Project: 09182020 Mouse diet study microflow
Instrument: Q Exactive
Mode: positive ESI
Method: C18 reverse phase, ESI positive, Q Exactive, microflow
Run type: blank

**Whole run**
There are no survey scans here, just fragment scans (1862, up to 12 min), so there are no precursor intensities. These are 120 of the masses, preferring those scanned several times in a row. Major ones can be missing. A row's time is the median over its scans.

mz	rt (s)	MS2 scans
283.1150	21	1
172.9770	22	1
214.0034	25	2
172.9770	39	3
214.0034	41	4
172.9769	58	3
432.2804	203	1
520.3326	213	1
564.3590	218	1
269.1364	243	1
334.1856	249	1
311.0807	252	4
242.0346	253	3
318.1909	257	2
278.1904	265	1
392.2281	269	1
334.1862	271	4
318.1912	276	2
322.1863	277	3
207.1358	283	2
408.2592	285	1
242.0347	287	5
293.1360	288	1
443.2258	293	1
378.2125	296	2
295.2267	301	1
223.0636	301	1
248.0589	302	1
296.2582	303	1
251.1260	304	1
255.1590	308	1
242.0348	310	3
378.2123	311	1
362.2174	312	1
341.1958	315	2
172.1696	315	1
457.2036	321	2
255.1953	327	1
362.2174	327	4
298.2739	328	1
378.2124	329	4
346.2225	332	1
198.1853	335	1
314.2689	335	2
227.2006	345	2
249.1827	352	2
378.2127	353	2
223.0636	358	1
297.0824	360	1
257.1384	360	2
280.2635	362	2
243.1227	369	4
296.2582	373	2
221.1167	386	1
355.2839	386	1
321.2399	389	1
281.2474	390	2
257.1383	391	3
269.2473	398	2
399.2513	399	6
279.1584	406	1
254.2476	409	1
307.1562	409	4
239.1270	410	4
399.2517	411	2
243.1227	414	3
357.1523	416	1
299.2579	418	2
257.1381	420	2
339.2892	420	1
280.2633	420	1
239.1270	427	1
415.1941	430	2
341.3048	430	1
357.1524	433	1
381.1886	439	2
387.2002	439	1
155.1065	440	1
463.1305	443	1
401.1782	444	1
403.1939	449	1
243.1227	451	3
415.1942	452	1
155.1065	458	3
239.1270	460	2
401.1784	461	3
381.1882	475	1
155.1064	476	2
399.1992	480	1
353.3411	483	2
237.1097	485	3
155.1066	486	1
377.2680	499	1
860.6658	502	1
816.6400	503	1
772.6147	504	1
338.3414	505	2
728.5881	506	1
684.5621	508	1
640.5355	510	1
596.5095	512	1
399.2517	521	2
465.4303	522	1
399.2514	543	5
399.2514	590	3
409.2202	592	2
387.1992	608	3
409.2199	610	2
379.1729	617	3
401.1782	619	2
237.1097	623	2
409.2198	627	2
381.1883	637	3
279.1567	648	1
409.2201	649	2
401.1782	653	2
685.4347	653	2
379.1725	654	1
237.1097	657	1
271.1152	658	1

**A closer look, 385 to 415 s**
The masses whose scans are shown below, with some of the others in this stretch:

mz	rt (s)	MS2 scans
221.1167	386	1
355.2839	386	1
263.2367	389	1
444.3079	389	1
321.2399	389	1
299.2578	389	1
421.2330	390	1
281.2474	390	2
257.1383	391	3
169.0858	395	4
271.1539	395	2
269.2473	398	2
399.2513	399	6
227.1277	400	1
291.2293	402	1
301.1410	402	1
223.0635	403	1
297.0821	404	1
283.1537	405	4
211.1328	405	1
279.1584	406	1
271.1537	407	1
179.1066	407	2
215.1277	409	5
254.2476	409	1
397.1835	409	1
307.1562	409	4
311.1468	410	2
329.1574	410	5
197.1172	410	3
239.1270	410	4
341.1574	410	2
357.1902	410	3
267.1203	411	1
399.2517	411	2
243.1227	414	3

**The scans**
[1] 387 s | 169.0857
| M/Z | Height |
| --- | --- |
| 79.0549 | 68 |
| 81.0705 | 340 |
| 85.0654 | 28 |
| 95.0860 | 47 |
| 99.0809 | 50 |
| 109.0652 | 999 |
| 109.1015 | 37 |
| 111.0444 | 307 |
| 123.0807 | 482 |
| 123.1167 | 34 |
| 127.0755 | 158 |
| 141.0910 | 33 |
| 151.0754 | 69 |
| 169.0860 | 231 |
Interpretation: Ion formula C9H13O3+; adduct and structure open. (p = 1.00).
Fragment ions: 79.0549 C6H7+ loss of C3H6O3; 81.0705 C6H9+ loss of C3H4O3; 95.0860 C7H11+ loss of C2H2O3; 99.0809 C6H11O+ loss of C3H2O2; 109.0652 C7H9O+ loss of C2H4O2; 111.0444 C6H7O2+ loss of C3H6O; 127.0755 C7H11O2+ loss of C2H2O; 151.0754 C9H11O2+ loss of H2O; 169.0860 precursor

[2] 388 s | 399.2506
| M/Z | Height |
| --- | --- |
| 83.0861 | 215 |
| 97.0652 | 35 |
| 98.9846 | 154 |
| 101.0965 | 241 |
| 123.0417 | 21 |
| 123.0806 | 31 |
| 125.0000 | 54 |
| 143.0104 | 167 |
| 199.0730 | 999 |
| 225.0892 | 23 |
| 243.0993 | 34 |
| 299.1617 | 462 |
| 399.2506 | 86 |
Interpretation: [M+H]+, C18H39O7P, CCCCOCCOP(=O)(OCCOCCCC)OCCOCCCC, Tri(butoxyethyl)phosphate [level 2].
Fragment ions: 83.0861 C6H11+; 98.9846 H4O4P+; 101.0965 C6H13O+; 125.0000 C2H6O4P+; 143.0104 C2H8O5P+; 199.0730 C6H16O5P+; 225.0892 C8H18O5P+; 243.0993 C8H20O6P+; 399.2506 precursor

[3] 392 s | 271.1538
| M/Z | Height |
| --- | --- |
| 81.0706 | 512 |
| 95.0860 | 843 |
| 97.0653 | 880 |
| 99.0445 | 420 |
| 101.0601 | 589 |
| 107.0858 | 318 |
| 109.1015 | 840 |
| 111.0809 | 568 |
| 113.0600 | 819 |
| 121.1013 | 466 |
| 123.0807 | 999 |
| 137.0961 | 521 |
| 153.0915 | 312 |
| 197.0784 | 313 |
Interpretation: Best ion formula, uncertain: C14H23O5+. (p = 0.82).
Fragment ions: 81.0706 C6H9+; 95.0860 C7H11+; 97.0653 C6H9O+; 99.0445 C5H7O2+; 101.0601 C5H9O2+; 107.0858 C8H11+; 109.1015 C8H13+; 111.0809 C7H11O+; 113.0600 C6H9O2+; 153.0915 C9H13O2+

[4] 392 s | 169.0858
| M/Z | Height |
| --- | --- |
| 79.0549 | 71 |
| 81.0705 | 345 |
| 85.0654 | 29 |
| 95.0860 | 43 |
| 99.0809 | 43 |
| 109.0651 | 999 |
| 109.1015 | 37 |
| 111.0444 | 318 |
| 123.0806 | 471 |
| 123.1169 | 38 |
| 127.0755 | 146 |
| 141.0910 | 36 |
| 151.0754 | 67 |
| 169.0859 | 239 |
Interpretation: Ion formula C9H13O3+; adduct and structure open. (p = 1.00).
Fragment ions: 79.0549 C6H7+ loss of C3H6O3; 81.0705 C6H9+ loss of C3H4O3; 95.0860 C7H11+ loss of C2H2O3; 99.0809 C6H11O+ loss of C3H2O2; 109.0651 C7H9O+ loss of C2H4O2; 111.0444 C6H7O2+ loss of C3H6O; 127.0755 C7H11O2+ loss of C2H2O; 151.0754 C9H11O2+ loss of H2O; 169.0859 precursor

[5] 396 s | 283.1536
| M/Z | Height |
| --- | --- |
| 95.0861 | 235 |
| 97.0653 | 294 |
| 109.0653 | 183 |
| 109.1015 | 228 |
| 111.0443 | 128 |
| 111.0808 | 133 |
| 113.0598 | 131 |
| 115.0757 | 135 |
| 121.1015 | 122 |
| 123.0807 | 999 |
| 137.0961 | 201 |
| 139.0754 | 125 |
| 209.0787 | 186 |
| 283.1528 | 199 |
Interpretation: C15H23O5+; most likely C15H22O5 as [M+H]+. No structure assigned. (p = 0.77).
Structure candidates for C15H22O5 [M+H]+, most likely first: artemisinin, CC1CCC2C(C)C(=O)OC3OC4(C)CCC1C32OO4, p=0.35; CC(C=CC1(O)C2(C)COC1(C)CC(O)C2)=CC(=O)O, p=0.09; CC1CCC23OOC(C)(O2)C2OC3(C1)C(C)C(=O)C2C, p=0.05; other, p=0.51
Fragment ions: 95.0861 C7H11+; 97.0653 C6H9O+; 109.0653 C7H9O+; 109.1015 C8H13+; 111.0443 C6H7O2+; 111.0808 C7H11O+; 113.0598 C6H9O2+; 115.0757 C6H11O2+; 139.0754 C8H11O2+; 283.1528 precursor

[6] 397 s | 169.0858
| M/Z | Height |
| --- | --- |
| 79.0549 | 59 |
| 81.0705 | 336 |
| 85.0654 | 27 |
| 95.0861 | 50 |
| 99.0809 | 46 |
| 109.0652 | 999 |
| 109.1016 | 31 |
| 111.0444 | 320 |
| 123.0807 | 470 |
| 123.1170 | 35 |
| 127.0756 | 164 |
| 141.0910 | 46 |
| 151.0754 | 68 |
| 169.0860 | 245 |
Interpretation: Ion formula C9H13O3+; adduct and structure open. (p = 1.00).
Fragment ions: 79.0549 C6H7+ loss of C3H6O3; 81.0705 C6H9+ loss of C3H4O3; 95.0861 C7H11+ loss of C2H2O3; 99.0809 C6H11O+ loss of C3H2O2; 109.0652 C7H9O+ loss of C2H4O2; 111.0444 C6H7O2+ loss of C3H6O; 127.0756 C7H11O2+ loss of C2H2O; 141.0910 C8H13O2+ loss of CO; 151.0754 C9H11O2+ loss of H2O; 169.0860 precursor

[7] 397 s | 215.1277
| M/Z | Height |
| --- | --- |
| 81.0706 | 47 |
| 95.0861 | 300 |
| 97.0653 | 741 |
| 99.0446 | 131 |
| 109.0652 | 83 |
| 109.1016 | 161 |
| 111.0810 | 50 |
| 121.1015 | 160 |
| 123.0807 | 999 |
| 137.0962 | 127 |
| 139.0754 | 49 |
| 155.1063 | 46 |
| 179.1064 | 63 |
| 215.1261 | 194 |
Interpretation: Ion formula C11H19O4+; adduct and structure open. (p = 0.96).
Fragment ions: 81.0706 C6H9+; 95.0861 C7H11+; 97.0653 C6H9O+; 99.0446 C5H7O2+; 109.0652 C7H9O+; 109.1016 C8H13+; 111.0810 C7H11O+; 139.0754 C8H11O2+ loss of C3H8O2; 155.1063 C9H15O2+ loss of C2H4O2; 179.1064 C11H15O2+ loss of 2 H2O; 215.1261 precursor

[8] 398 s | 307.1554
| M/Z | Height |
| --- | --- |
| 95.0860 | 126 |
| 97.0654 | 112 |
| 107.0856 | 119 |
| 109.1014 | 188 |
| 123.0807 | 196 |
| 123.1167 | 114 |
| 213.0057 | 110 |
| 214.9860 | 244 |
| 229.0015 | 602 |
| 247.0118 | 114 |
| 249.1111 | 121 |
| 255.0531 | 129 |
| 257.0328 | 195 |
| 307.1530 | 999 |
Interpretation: Small ions: 109.1014 C8H13+, 107.0856 C8H11+, 97.0654 C6H9O+, 95.0860 C7H11+. No formula scored well. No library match.

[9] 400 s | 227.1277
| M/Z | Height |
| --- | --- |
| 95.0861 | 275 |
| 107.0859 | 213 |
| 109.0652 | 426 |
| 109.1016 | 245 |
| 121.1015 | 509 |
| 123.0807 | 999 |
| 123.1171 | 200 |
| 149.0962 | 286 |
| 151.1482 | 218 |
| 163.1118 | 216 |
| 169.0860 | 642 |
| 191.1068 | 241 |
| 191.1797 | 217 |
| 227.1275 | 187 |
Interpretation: C12H19O4+; most likely C12H18O4 as [M+H]+. No structure assigned. (p = 0.75).
Fragment ions: 95.0861 C7H11+; 107.0859 C8H11+; 109.0652 C7H9O+; 109.1016 C8H13+; 149.0962 C10H13O+ loss of C2H6O3; 163.1118 C11H15O+ loss of CH2O2 + H2O; 169.0860 C9H13O3+ loss of C3H6O; 191.1068 C12H15O2+ loss of 2 H2O; 227.1275 precursor

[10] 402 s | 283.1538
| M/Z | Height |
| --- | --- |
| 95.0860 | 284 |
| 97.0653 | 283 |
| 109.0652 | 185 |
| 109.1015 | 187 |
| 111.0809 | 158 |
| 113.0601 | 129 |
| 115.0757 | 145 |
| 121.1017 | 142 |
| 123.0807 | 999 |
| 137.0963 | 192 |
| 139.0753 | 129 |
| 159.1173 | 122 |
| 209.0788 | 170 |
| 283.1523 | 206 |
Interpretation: C15H23O5+; most likely C15H22O5 as [M+H]+. No structure assigned. (p = 0.77).
Structure candidates for C15H22O5 [M+H]+, most likely first: artemisinin, CC1CCC2C(C)C(=O)OC3OC4(C)CCC1C32OO4, p=0.35; CC(C=CC1(O)C2(C)COC1(C)CC(O)C2)=CC(=O)O, p=0.09; CC1CCC23OOC(C)(O2)C2OC3(C1)C(C)C(=O)C2C, p=0.05; other, p=0.51
Fragment ions: 95.0860 C7H11+; 97.0653 C6H9O+; 109.0652 C7H9O+; 109.1015 C8H13+; 111.0809 C7H11O+; 113.0601 C6H9O2+; 115.0757 C6H11O2+; 139.0753 C8H11O2+; 159.1173 C12H15+; 283.1523 precursor

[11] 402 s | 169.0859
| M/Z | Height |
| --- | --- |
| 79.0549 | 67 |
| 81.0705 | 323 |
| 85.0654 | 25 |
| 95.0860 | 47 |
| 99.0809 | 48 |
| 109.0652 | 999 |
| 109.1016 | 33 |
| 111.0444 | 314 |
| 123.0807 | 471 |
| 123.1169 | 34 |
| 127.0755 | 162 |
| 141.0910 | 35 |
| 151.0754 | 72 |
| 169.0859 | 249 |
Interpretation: Ion formula C9H13O3+; adduct and structure open. (p = 1.00).
Fragment ions: 79.0549 C6H7+ loss of C3H6O3; 81.0705 C6H9+ loss of C3H4O3; 95.0860 C7H11+ loss of C2H2O3; 99.0809 C6H11O+ loss of C3H2O2; 109.0652 C7H9O+ loss of C2H4O2; 111.0444 C6H7O2+ loss of C3H6O; 127.0755 C7H11O2+ loss of C2H2O; 151.0754 C9H11O2+ loss of H2O; 169.0859 precursor

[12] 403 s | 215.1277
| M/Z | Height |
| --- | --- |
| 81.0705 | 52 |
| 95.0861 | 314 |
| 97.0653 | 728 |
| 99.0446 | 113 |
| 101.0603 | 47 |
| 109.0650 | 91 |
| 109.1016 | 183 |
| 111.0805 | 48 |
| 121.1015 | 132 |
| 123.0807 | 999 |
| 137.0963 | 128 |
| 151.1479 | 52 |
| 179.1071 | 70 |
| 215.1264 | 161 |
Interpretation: Ion formula C11H19O4+; adduct and structure open. (p = 0.96).
Fragment ions: 81.0705 C6H9+; 95.0861 C7H11+; 97.0653 C6H9O+; 99.0446 C5H7O2+; 101.0603 C5H9O2+; 109.0650 C7H9O+; 109.1016 C8H13+; 111.0805 C7H11O+; 179.1071 C11H15O2+ loss of 2 H2O; 215.1264 precursor

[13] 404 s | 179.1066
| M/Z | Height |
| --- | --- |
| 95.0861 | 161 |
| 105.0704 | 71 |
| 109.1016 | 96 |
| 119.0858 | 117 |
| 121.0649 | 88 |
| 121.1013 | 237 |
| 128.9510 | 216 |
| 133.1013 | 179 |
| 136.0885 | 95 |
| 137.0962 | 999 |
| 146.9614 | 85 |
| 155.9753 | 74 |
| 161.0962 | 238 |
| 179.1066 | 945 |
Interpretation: Ion formula C11H15O2+; adduct and structure open. (p = 1.00).
Fragment ions: 95.0861 C7H11+ loss of C4H4O2; 105.0704 C8H9+ loss of C3H6O2; 109.1016 C8H13+ loss of C3H2O2; 119.0858 C9H11+ loss of C2H4O2; 121.0649 C8H9O+ loss of C3H6O; 133.1013 C10H13+ loss of CH2O2; 161.0962 C11H13O+ loss of H2O; 179.1066 precursor

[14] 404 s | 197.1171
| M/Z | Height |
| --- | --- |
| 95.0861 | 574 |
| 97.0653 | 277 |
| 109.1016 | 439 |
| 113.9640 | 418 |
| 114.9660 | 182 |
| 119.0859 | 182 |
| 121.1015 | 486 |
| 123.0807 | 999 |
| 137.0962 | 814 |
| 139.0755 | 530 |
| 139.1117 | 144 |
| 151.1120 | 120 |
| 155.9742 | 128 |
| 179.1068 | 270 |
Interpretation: Ion formula C11H17O3+; adduct and structure open. (p = 1.00).
Fragment ions: 95.0861 C7H11+; 97.0653 C6H9O+; 109.1016 C8H13+ loss of C3H4O3; 119.0859 C9H11+ loss of C2H6O3; 139.0755 C8H11O2+ loss of C3H6O; 139.1117 C9H15O+ loss of C2H2O2; 151.1120 C10H15O+ loss of CH2O2; 179.1068 C11H15O2+ loss of H2O

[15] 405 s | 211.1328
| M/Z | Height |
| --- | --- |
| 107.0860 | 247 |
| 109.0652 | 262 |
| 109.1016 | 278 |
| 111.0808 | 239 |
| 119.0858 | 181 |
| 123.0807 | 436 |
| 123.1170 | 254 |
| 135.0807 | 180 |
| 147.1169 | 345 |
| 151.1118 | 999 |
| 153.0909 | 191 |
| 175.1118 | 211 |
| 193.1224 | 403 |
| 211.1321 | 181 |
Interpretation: C12H19O3+; most likely C12H18O3 as [M+H]+. No structure assigned. (p = 0.84).
Fragment ions: 107.0860 C8H11+; 109.0652 C7H9O+; 109.1016 C8H13+; 111.0808 C7H11O+; 119.0858 C9H11+ loss of C3H8O3; 135.0807 C9H11O+ loss of C3H8O2; 147.1169 C11H15+ loss of CH2O2 + H2O; 151.1118 C10H15O+ loss of C2H4O2; 153.0909 C9H13O2+ loss of C3H6O; 175.1118 C12H15O+ loss of 2 H2O; 193.1224 C12H17O2+ loss of H2O; 211.1321 precursor

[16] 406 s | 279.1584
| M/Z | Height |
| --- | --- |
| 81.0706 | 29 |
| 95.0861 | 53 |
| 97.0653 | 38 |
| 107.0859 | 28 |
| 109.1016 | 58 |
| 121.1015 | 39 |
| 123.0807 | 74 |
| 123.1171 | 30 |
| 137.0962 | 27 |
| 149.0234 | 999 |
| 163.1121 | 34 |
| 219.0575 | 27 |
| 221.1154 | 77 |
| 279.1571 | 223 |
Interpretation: Ion formula C16H23O4+; adduct and structure open. (p = 1.00). Class: Benzene and substituted derivatives.
Fragment ions: 95.0861 C7H11+; 109.1016 C8H13+; 149.0234 C8H5O3+; 279.1571 precursor

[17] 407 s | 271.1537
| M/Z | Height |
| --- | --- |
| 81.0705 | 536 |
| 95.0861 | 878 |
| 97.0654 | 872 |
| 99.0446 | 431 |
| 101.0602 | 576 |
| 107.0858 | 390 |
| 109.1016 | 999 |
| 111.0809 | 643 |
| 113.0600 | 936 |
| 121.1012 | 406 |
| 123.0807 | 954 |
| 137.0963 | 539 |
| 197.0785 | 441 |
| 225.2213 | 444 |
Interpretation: C14H23O5+; most likely C14H22O5 as [M+H]+. No structure assigned. (p = 0.78).
Fragment ions: 81.0705 C6H9+; 95.0861 C7H11+; 97.0654 C6H9O+; 99.0446 C5H7O2+; 101.0602 C5H9O2+; 107.0858 C8H11+; 109.1016 C8H13+; 111.0809 C7H11O+; 113.0600 C6H9O2+

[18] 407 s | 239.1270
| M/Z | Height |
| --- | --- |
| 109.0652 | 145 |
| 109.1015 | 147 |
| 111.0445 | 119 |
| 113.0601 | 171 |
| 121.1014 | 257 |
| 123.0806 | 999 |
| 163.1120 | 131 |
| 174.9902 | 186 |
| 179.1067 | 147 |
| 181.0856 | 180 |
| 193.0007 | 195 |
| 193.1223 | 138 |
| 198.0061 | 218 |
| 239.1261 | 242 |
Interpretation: C13H19O4+; most likely C13H18O4 as [M+H]+. No structure assigned. (p = 0.83).
Fragment ions: 109.0652 C7H9O+; 109.1015 C8H13+; 111.0445 C6H7O2+; 113.0601 C6H9O2+; 163.1120 C11H15O+ loss of C2H4O3; 179.1067 C11H15O2+ loss of C2H4O2; 193.1223 C12H17O2+ loss of CH2O2; 239.1261 precursor

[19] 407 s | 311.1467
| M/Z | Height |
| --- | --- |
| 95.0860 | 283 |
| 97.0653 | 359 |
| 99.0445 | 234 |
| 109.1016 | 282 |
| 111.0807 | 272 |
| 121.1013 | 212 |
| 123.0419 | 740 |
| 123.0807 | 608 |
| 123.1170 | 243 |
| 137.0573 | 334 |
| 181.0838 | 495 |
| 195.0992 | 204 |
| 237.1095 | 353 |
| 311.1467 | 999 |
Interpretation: C14H24NaO6+; most likely C14H24O6 as [M+Na]+. No structure assigned. (p = 0.70).
Fragment ions: 95.0860 C7H11+; 97.0653 C6H9O+; 99.0445 C5H7O2+; 109.1016 C8H13+; 111.0807 C7H11O+; 181.0838 C8H14NaO3+; 195.0992 C9H16NaO3+; 311.1467 precursor

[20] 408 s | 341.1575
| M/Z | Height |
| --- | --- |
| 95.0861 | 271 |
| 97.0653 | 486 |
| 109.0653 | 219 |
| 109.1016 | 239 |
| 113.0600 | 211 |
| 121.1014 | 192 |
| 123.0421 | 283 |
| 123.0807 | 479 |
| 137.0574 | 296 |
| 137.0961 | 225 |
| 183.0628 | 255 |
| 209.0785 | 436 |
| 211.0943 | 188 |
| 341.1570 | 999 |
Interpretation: C15H26NaO7+; most likely C15H26O7 as [M+Na]+. No structure assigned. (p = 0.75).
Fragment ions: 95.0861 C7H11+; 97.0653 C6H9O+; 109.0653 C7H9O+; 109.1016 C8H13+; 113.0600 C6H9O2+; 183.0628 C7H12NaO4+; 209.0785 C9H14NaO4+; 211.0943 C9H16NaO4+; 341.1570 precursor

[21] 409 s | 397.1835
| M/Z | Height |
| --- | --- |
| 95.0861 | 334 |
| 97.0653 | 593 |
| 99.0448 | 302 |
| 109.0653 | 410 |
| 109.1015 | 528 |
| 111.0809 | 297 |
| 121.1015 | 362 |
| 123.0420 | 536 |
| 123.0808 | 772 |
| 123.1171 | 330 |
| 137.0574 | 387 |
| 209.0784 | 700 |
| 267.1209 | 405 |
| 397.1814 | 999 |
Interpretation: Small ions: 111.0809 C7H11O+, 109.1015 C8H13+, 109.0653 C7H9O+, 99.0448 C5H7O2+, 97.0653 C6H9O+, 95.0861 C7H11+. No formula scored well. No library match.

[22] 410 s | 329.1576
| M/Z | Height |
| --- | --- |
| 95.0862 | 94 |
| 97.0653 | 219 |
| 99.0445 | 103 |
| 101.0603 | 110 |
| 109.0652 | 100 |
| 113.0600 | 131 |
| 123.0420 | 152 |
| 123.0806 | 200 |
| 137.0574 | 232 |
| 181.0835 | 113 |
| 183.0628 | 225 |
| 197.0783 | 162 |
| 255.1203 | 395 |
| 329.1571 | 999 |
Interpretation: Best ion formula, uncertain: C14H26NaO7+. This ion alone may not settle the call. (p = 0.84).
Fragment ions: 95.0862 C7H11+; 97.0653 C6H9O+; 99.0445 C5H7O2+; 101.0603 C5H9O2+; 109.0652 C7H9O+; 113.0600 C6H9O2+; 181.0835 C8H14NaO3+; 183.0628 C7H12NaO4+; 197.0783 C8H14NaO4+; 255.1203 C11H20NaO5+ loss of C3H6O2; 329.1571 precursor

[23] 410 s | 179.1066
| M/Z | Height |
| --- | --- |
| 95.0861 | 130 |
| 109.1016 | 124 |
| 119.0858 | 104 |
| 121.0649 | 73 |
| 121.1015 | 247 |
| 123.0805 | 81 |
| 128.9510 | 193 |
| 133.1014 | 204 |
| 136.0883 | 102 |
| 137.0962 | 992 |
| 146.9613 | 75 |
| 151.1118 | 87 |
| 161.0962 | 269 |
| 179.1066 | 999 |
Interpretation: Ion formula C11H15O2+; adduct and structure open. (p = 1.00). Class: Organooxygen compounds.
Fragment ions: 95.0861 C7H11+ loss of C4H4O2; 109.1016 C8H13+ loss of C3H2O2; 119.0858 C9H11+ loss of C2H4O2; 121.0649 C8H9O+ loss of C3H6O; 133.1014 C10H13+ loss of CH2O2; 136.0883 C9H12O+•; 151.1118 C10H15O+ loss of CO; 161.0962 C11H13O+ loss of H2O; 179.1066 precursor

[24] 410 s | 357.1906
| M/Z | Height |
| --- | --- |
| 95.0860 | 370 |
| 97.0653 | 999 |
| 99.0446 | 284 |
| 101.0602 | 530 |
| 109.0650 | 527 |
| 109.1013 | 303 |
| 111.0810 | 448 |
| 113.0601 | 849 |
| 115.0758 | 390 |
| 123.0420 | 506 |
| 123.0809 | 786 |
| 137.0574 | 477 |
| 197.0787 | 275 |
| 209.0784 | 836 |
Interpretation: Small ions: 115.0758 C6H11O2+, 113.0601 C6H9O2+, 111.0810 C7H11O+, 109.1013 C8H13+, 109.0650 C7H9O+, 101.0602 C5H9O2+, 99.0446 C5H7O2+, 97.0653 C6H9O+, 95.0860 C7H11+. No formula scored well. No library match.

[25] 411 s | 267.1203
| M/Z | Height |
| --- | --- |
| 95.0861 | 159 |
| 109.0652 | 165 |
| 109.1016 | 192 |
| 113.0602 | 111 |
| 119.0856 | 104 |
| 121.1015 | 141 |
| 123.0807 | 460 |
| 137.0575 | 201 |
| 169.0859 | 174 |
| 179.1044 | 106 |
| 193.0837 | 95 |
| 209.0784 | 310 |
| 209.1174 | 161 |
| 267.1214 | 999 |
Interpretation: C12H20NaO5+; most likely C12H20O5 as [M+Na]+. No structure assigned. (p = 0.81).
Fragment ions: 95.0861 C7H11+; 109.0652 C7H9O+; 109.1016 C8H13+; 113.0602 C6H9O2+; 119.0856 C9H11+; 169.0859 C9H13O3+ loss of C3H7NaO2; 179.1044 C9H16NaO2+ loss of C3H4O3; 193.0837 C9H14NaO3+ loss of C3H6O2; 209.0784 C9H14NaO4+ loss of C3H6O; 209.1174 C12H17O3+; 267.1214 precursor

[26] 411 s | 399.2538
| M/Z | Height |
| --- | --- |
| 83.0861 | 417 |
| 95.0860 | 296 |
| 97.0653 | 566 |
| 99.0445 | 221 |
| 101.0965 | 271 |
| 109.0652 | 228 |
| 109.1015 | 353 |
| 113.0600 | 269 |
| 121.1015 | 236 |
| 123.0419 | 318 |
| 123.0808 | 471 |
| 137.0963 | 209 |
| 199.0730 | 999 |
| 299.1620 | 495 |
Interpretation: Small ions: 113.0600 C6H9O2+, 109.1015 C8H13+, 109.0652 C7H9O+, 101.0965 C6H13O+, 99.0445 C5H7O2+, 97.0653 C6H9O+, 95.0860 C7H11+, 83.0861 C6H11+. No formula scored well. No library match.

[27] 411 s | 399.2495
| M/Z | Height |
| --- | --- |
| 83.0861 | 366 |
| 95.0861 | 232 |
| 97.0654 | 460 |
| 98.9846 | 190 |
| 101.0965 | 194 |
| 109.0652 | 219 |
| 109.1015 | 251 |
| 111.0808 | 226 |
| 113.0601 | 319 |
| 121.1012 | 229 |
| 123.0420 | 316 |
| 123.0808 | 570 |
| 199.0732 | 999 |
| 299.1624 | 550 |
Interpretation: Likely Tri(butoxyethyl)phosphate, CCCCOCCOP(=O)(OCCOCCCC)OCCOCCCC or a close isomer (C18H39O7P, [M+H]+). A better scan would help confirm this. (p = 0.75).
Structure candidates for C18H39O7P [M+H]+, most likely first: Tri(butoxyethyl)phosphate, CCCCOCCOP(=O)(OCCOCCCC)OCCOCCCC, p=0.44; tris[2-(2-methylpropoxy)ethyl] phosphate, CC(C)COCCOP(=O)(OCCOCC(C)C)OCCOCC(C)C, p=0.03; other, p=0.53
Fragment ions: 83.0861 C6H11+; 95.0861 C7H11+; 97.0654 C6H9O+; 98.9846 H4O4P+; 101.0965 C6H13O+; 109.0652 C7H9O+; 109.1015 C8H13+; 111.0808 C7H11O+; 113.0601 C6H9O2+; 199.0732 C6H16O5P+; 299.1624 C12H28O6P+

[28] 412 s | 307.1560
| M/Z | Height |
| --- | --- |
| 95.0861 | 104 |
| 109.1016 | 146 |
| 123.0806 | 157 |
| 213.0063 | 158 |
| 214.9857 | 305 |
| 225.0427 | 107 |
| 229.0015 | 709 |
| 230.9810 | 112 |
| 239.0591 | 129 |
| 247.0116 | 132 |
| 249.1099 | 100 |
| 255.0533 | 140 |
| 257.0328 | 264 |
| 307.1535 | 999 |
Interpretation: Small ions: 109.1016 C8H13+, 95.0861 C7H11+. No formula scored well. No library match.

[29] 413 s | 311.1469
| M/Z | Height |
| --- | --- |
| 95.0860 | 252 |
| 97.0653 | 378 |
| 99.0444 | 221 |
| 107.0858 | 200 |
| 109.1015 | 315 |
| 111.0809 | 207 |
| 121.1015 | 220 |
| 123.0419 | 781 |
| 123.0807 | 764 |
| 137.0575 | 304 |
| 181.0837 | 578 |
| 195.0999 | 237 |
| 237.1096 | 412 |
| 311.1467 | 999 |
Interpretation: C14H24NaO6+; most likely C14H24O6 as [M+Na]+. No structure assigned. (p = 0.70).
Fragment ions: 95.0860 C7H11+; 97.0653 C6H9O+; 99.0444 C5H7O2+; 107.0858 C8H11+; 109.1015 C8H13+; 111.0809 C7H11O+; 181.0837 C8H14NaO3+; 195.0999 C9H16NaO3+; 311.1467 precursor

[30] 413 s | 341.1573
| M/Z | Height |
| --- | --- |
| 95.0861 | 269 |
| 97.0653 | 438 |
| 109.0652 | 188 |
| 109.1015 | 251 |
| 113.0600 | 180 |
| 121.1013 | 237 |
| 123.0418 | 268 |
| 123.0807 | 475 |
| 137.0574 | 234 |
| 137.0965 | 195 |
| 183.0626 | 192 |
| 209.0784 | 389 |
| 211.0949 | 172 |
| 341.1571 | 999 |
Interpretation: C15H26NaO7+; most likely C15H26O7 as [M+Na]+. No structure assigned. (p = 0.75).
Fragment ions: 95.0861 C7H11+; 97.0653 C6H9O+; 109.0652 C7H9O+; 109.1015 C8H13+; 113.0600 C6H9O2+; 183.0626 C7H12NaO4+; 209.0784 C9H14NaO4+; 211.0949 C9H16NaO4+; 341.1571 precursor

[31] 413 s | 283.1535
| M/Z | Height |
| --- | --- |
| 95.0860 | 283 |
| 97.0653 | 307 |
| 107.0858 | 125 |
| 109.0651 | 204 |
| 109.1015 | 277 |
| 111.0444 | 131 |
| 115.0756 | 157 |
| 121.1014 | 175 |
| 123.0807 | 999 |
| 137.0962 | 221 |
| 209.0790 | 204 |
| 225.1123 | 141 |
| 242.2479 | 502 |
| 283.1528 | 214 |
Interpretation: C15H23O5+; most likely C15H22O5 as [M+H]+. No structure assigned. (p = 0.77).
Structure candidates for C15H22O5 [M+H]+, most likely first: artemisinin, CC1CCC2C(C)C(=O)OC3OC4(C)CCC1C32OO4, p=0.35; CC(C=CC1(O)C2(C)COC1(C)CC(O)C2)=CC(=O)O, p=0.09; CC1CCC23OOC(C)(O2)C2OC3(C1)C(C)C(=O)C2C, p=0.05; other, p=0.51
Fragment ions: 95.0860 C7H11+; 97.0653 C6H9O+; 107.0858 C8H11+; 109.0651 C7H9O+; 109.1015 C8H13+; 111.0444 C6H7O2+; 115.0756 C6H11O2+; 225.1123 C12H17O4+ loss of C3H6O; 283.1528 precursor

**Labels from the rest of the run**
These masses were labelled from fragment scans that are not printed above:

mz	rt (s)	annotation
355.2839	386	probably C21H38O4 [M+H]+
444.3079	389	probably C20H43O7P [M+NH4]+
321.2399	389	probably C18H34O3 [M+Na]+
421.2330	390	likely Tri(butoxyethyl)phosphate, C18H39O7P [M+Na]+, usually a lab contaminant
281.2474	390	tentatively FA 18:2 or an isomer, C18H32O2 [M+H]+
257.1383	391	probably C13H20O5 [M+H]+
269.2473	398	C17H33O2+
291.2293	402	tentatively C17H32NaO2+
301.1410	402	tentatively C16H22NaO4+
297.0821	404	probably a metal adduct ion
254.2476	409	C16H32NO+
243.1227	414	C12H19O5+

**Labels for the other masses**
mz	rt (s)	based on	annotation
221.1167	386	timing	probably [M+H-2H2O]+ of the molecule that gives 257.1383 (C13H20O5)
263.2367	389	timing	probably [M+H-H2O]+ of the molecule that gives 281.2474 (tentatively FA 18:2 or an isomer)
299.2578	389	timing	probably [M+H]+ of the molecule that gives 321.2399 (C18H34O3)
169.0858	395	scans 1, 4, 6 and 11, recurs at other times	C9H13O3+ (perhaps background, or a peak's tail)
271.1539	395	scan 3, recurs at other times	tentatively C14H23O5+ (perhaps background, or a peak's tail)
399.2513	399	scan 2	putatively Tri(butoxyethyl)phosphate, C18H39O7P [M+H]+, usually a lab contaminant
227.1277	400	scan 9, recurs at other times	probably C12H18O4 [M+H]+ (perhaps background, or a peak's tail)
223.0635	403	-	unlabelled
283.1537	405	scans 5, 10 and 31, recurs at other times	probably C15H22O5 [M+H]+ (perhaps background, or a peak's tail)
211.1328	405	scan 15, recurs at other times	probably C12H18O3 [M+H]+ (perhaps background, or a peak's tail)
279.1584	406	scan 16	C16H23O4+
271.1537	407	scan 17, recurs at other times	probably C14H22O5 [M+H]+ (perhaps background, or a peak's tail)
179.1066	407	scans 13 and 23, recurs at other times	C11H15O2+ (perhaps background, or a peak's tail)
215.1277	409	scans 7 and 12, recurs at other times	C11H19O4+ (perhaps background, or a peak's tail)
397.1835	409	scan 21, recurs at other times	unlabelled (perhaps background, or a peak's tail)
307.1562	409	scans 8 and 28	unlabelled
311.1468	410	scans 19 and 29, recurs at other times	probably C14H24O6 [M+Na]+ (perhaps background, or a peak's tail)
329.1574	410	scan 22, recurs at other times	tentatively C14H26NaO7+ (perhaps background, or a peak's tail)
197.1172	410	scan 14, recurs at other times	C11H17O3+ (perhaps background, or a peak's tail)
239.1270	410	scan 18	probably C13H18O4 [M+H]+
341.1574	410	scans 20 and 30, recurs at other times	probably C15H26O7 [M+Na]+ (perhaps background, or a peak's tail)
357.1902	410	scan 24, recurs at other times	unlabelled (perhaps background, or a peak's tail)
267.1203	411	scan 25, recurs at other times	probably C12H20O5 [M+Na]+ (perhaps background, or a peak's tail)
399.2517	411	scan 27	likely Tri(butoxyethyl)phosphate or an isomer, C18H39O7P [M+H]+, usually a lab contaminant

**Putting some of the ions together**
- At 389 s, 2 masses probably come from one molecule, C18H34O3: 321.2399 [M+Na]+ and 299.2578 [M+H]+.
- At 390 s, 2 masses probably come from one molecule, tentatively FA 18:2 or an isomer (C18H32O2): 281.2474 [M+H]+ and 263.2367 [M+H-H2O]+.
- At 391 s, 2 masses probably come from one molecule, C13H20O5: 257.1383 [M+H]+ and 221.1167 [M+H-2H2O]+.